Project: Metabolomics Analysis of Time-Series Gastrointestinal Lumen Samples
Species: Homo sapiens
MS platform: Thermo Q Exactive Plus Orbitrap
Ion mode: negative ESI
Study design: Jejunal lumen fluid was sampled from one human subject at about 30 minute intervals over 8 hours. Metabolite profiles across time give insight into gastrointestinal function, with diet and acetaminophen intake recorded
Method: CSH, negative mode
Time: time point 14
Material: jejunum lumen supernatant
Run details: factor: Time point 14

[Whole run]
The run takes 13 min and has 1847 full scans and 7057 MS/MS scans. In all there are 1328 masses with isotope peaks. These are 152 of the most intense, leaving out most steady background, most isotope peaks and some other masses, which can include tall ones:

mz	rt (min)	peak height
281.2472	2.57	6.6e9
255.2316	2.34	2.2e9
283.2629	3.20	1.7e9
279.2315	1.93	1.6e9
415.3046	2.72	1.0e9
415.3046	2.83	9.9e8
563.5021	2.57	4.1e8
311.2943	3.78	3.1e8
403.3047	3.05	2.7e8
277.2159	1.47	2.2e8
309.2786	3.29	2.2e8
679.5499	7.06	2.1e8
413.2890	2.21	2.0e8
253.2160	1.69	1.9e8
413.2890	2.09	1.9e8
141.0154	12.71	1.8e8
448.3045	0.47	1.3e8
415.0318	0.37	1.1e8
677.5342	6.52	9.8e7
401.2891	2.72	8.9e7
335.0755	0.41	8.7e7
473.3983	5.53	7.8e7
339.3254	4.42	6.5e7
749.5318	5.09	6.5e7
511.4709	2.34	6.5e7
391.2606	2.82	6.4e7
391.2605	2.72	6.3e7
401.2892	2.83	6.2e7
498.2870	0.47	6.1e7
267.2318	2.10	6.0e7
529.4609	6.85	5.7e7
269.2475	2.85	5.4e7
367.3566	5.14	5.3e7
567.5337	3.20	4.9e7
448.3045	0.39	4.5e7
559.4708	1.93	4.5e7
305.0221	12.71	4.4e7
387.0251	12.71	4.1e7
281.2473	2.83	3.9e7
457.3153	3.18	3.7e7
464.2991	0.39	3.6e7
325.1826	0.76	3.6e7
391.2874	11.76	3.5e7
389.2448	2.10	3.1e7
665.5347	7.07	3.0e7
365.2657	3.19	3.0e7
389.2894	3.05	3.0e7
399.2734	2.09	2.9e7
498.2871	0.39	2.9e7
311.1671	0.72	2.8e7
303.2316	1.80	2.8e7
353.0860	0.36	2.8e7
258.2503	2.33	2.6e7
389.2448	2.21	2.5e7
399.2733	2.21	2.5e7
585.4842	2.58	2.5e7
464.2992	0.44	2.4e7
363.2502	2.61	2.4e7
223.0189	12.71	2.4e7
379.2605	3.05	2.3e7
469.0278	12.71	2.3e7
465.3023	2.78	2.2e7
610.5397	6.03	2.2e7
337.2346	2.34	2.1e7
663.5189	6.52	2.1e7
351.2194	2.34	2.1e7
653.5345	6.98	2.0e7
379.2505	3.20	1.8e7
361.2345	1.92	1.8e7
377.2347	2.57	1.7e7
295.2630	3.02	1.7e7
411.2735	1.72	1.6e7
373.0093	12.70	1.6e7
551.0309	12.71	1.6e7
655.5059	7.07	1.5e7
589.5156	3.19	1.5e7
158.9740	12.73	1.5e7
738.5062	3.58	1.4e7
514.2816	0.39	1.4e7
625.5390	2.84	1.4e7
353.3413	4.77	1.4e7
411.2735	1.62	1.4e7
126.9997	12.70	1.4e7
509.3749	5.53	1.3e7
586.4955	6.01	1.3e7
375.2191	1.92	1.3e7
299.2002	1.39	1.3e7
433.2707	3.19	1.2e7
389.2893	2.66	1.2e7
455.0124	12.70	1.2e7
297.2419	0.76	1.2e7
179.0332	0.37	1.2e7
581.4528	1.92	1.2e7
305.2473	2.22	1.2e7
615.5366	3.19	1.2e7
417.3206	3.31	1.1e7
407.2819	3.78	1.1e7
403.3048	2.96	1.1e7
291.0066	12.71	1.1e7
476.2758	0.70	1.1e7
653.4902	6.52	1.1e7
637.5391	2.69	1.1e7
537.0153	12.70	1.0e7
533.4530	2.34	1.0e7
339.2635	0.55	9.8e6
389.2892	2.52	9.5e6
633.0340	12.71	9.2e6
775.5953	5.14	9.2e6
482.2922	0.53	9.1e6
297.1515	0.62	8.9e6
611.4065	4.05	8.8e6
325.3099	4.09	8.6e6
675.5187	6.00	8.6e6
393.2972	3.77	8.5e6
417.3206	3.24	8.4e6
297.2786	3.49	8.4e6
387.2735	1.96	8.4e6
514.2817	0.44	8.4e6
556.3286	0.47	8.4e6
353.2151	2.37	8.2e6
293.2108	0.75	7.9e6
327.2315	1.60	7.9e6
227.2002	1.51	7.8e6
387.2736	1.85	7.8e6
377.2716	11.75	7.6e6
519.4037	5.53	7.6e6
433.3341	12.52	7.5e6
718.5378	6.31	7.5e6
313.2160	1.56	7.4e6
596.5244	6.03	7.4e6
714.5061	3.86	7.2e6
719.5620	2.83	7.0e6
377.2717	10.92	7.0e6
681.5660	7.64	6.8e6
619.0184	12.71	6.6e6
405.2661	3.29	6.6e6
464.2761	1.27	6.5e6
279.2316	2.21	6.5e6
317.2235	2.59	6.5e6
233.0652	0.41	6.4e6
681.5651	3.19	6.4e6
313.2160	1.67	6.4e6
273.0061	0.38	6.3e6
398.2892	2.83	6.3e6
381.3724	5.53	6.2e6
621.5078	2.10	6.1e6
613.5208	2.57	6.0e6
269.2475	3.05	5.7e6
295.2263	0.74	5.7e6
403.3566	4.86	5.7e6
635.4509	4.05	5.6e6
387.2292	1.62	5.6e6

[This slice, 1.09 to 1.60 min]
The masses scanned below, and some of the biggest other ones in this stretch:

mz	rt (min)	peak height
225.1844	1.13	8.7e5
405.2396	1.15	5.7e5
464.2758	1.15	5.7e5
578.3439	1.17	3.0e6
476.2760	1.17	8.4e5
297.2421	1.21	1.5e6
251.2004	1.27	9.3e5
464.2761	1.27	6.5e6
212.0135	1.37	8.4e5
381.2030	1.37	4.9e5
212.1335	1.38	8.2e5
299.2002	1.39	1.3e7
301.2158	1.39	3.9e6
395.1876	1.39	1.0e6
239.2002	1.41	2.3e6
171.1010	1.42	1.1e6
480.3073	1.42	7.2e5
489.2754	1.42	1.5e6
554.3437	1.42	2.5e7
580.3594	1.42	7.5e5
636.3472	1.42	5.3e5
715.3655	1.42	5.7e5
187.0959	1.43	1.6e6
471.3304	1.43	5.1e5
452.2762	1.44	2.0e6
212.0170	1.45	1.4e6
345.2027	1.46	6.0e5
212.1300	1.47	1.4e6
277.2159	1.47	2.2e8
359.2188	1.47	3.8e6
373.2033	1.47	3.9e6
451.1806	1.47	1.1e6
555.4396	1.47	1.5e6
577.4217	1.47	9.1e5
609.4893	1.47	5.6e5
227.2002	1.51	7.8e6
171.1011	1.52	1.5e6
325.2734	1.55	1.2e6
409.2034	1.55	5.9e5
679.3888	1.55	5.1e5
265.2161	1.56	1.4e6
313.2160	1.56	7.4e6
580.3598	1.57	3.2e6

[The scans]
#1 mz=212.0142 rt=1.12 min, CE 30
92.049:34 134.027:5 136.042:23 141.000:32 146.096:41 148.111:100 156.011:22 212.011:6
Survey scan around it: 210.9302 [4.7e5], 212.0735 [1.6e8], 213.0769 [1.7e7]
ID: Formula: undetermined. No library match. The spectrum may be mixed.

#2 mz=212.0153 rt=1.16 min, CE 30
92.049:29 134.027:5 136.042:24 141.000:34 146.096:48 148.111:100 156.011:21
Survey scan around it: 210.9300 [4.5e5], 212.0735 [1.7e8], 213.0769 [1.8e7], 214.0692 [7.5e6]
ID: Formula: undetermined. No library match. The spectrum may be mixed.

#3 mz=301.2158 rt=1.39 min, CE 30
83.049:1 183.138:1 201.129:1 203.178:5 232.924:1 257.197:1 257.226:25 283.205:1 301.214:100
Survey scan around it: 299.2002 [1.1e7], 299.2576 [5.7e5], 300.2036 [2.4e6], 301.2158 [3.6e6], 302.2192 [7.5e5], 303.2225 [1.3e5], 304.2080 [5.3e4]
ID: A weak lead: FA 20:5, C20H30O2, [M-H]-.
Peak assignments: 183.138 C11H19O2-; 203.178 C15H23- (C5H6O2 lost); 257.226 C19H29- (CO2 lost); 301.214 precursor

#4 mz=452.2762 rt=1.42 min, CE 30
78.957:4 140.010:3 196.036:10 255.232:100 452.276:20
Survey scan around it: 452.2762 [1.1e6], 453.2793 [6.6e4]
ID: Probably LPE 16:0, C21H44NO7P, as [M-H]-.
Peak assignments: 196.036 C5H11NO5P-; 255.232 C16H31O2-; 452.276 precursor

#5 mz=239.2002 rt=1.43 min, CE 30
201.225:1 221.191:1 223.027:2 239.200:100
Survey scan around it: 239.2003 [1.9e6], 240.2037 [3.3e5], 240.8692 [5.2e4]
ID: Best ion formula, uncertain: C15H27O2-.

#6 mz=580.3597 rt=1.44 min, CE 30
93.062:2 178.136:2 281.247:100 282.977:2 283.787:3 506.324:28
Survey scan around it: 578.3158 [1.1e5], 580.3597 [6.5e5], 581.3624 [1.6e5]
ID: A weak lead: LPC 18:1, C26H52NO7P, [M+CH3COO]-. A better scan would help confirm this.
Peak assignments: 281.247 C18H33O2-; 506.324 C25H49NO7P- (C3H6O2 lost)

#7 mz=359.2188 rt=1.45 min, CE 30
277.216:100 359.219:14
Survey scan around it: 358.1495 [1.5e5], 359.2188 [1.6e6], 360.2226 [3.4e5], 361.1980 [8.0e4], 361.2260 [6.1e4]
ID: Best ion formula, uncertain: C22H31O4-. This ion alone may not settle the call.
Peak assignments: 277.216 C18H29O2- (C4H2O2 lost); 359.219 precursor

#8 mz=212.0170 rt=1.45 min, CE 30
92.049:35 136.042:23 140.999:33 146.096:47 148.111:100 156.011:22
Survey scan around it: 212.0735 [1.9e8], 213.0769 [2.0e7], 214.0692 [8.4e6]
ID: Formula: undetermined. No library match. The spectrum may be mixed.

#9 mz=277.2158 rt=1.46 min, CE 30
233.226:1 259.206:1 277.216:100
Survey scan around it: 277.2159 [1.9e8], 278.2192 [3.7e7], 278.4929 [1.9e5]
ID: C18H29O2-; most likely C18H30O2 as [M-H]-. No structure assigned. Likely class: Fatty Acyls.
Peak assignments: 233.226 C17H29- (CO2 lost); 259.206 C18H27O- (H2O lost); 277.216 precursor

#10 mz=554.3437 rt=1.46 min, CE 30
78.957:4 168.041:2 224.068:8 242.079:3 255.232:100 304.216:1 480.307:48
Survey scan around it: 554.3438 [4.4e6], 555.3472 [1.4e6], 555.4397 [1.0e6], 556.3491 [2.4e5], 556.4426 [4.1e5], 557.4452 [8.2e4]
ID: Probably LPC 16:0, C24H50NO7P, as [M+CH3COO]-.
Peak assignments: 224.068 C7H15NO5P-; 255.232 C16H31O2-; 480.307 C23H47NO7P- (C3H6O2 lost)

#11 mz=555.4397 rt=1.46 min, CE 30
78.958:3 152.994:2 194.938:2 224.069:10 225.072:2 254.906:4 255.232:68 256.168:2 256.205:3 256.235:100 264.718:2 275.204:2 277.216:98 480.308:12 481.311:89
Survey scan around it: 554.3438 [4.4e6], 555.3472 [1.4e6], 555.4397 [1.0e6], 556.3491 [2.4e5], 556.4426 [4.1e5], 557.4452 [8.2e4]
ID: Comes out with scan 9, and together they fit one molecule, C18H30O2, as [M-H]- there and [2M-H]- here. That would make the ion C36H59O4-.

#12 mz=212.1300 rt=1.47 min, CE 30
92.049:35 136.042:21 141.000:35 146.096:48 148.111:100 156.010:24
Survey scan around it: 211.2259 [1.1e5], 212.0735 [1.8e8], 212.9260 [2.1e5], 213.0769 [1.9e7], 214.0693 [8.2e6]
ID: Formula: undetermined. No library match. The spectrum may be mixed.

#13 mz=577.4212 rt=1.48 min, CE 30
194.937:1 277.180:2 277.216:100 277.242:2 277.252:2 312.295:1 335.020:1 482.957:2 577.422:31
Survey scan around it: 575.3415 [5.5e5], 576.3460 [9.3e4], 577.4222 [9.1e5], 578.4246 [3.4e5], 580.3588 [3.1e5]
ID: Elutes with scan 9, and the two masses fit one molecule, C18H30O2, as [M-H]- there and [2M+Na-2H]- here. Going by this scan only: Tentative formulas, best first: C33H57N2O6-, score 0.37; C38H57O4-, score 0.11. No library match.

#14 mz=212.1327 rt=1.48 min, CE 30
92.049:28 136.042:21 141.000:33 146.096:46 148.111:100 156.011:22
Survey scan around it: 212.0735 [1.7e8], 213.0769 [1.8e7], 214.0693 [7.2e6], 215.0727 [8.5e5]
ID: Formula: undetermined. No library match. The spectrum may be mixed.

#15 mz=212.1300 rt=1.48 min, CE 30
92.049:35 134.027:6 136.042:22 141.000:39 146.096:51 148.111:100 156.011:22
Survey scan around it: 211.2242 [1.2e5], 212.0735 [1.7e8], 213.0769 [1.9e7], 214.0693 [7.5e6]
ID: Formula: undetermined. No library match. The spectrum may be mixed.

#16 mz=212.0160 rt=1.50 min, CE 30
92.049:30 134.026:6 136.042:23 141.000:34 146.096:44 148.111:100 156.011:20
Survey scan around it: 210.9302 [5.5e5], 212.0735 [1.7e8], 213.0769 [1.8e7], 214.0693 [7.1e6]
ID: Formula: undetermined. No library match. The spectrum may be mixed.

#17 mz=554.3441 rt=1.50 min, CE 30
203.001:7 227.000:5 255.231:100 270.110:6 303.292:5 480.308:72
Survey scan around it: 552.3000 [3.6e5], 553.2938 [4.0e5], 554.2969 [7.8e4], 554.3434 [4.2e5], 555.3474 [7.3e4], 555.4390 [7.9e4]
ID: Ion formula C26H53NO9P-; adduct and structure open. A better scan would help confirm this.
Peak assignments: 255.231 C16H31O2-; 480.308 C23H47NO7P- (C3H6O2 lost)

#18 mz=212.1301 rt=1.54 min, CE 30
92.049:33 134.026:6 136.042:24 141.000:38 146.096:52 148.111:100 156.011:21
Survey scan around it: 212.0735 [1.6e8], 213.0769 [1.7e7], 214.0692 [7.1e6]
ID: Formula: undetermined. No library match. The spectrum may be mixed.

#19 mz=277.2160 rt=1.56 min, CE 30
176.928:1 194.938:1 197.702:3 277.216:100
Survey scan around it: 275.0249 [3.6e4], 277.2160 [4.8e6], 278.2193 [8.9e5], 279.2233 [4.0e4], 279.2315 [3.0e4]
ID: Ion formula C18H29O2-; adduct and structure open. A better scan would help confirm this.

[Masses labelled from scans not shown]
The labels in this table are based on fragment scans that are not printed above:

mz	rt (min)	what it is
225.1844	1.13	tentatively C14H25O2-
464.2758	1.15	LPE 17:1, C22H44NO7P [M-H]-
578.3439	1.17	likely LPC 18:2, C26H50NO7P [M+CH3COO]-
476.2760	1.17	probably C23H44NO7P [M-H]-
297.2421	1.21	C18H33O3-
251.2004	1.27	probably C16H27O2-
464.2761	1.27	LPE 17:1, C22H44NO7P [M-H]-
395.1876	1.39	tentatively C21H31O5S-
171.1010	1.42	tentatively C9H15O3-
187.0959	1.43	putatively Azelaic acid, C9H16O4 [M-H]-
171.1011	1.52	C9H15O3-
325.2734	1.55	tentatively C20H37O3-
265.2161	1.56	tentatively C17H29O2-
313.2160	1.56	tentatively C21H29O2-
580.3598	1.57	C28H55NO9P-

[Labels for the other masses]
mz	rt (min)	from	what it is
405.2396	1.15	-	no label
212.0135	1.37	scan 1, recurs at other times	no label (perhaps background, or a peak's tail)
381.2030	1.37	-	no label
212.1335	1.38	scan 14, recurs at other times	no label (perhaps background, or a peak's tail)
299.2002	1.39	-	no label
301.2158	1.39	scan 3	tentatively FA 20:5, C20H30O2 [M-H]-
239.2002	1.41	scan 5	tentatively C15H27O2-
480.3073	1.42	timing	probably an in-source fragment of the molecule that gives 554.3437 (likely LPC 16:0)
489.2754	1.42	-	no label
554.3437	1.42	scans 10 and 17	likely LPC 16:0, C24H50NO7P [M+CH3COO]-
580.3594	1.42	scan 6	tentatively LPC 18:1, C26H52NO7P [M+CH3COO]-
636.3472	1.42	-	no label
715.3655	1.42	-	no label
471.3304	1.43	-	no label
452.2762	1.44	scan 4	likely LPE 16:0, C21H44NO7P [M-H]-
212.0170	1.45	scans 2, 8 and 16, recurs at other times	no label (perhaps background, or a peak's tail)
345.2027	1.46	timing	probably [M-H+HCOONa]- of the molecule that gives 277.2159 (C18H30O2)
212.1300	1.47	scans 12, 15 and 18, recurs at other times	no label (perhaps background, or a peak's tail)
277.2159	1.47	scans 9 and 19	probably C18H30O2 [M-H]-
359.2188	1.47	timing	probably [M-H+CH3COONa]- of the molecule that gives 277.2159 (C18H30O2)
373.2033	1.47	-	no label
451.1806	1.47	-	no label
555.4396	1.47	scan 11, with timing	probably [2M-H]- of the molecule that gives 277.2159 (C18H30O2)
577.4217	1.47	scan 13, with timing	probably [2M+Na-2H]- of the molecule that gives 277.2159 (C18H30O2)
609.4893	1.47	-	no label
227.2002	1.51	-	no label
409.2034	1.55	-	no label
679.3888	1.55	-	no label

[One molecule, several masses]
- At 1.42 min, 2 masses probably come from one molecule, likely LPC 16:0 (C24H50NO7P): 554.3437 [M+CH3COO]- and 480.3073 fragment.
- At 1.47 min, 5 masses probably come from one molecule, C18H30O2: 277.2159 [M-H]-, 345.2027 [M-H+HCOONa]-, 359.2188 [M-H+CH3COONa]-, 555.4396 [2M-H]- and 577.4217 [2M+Na-2H]-.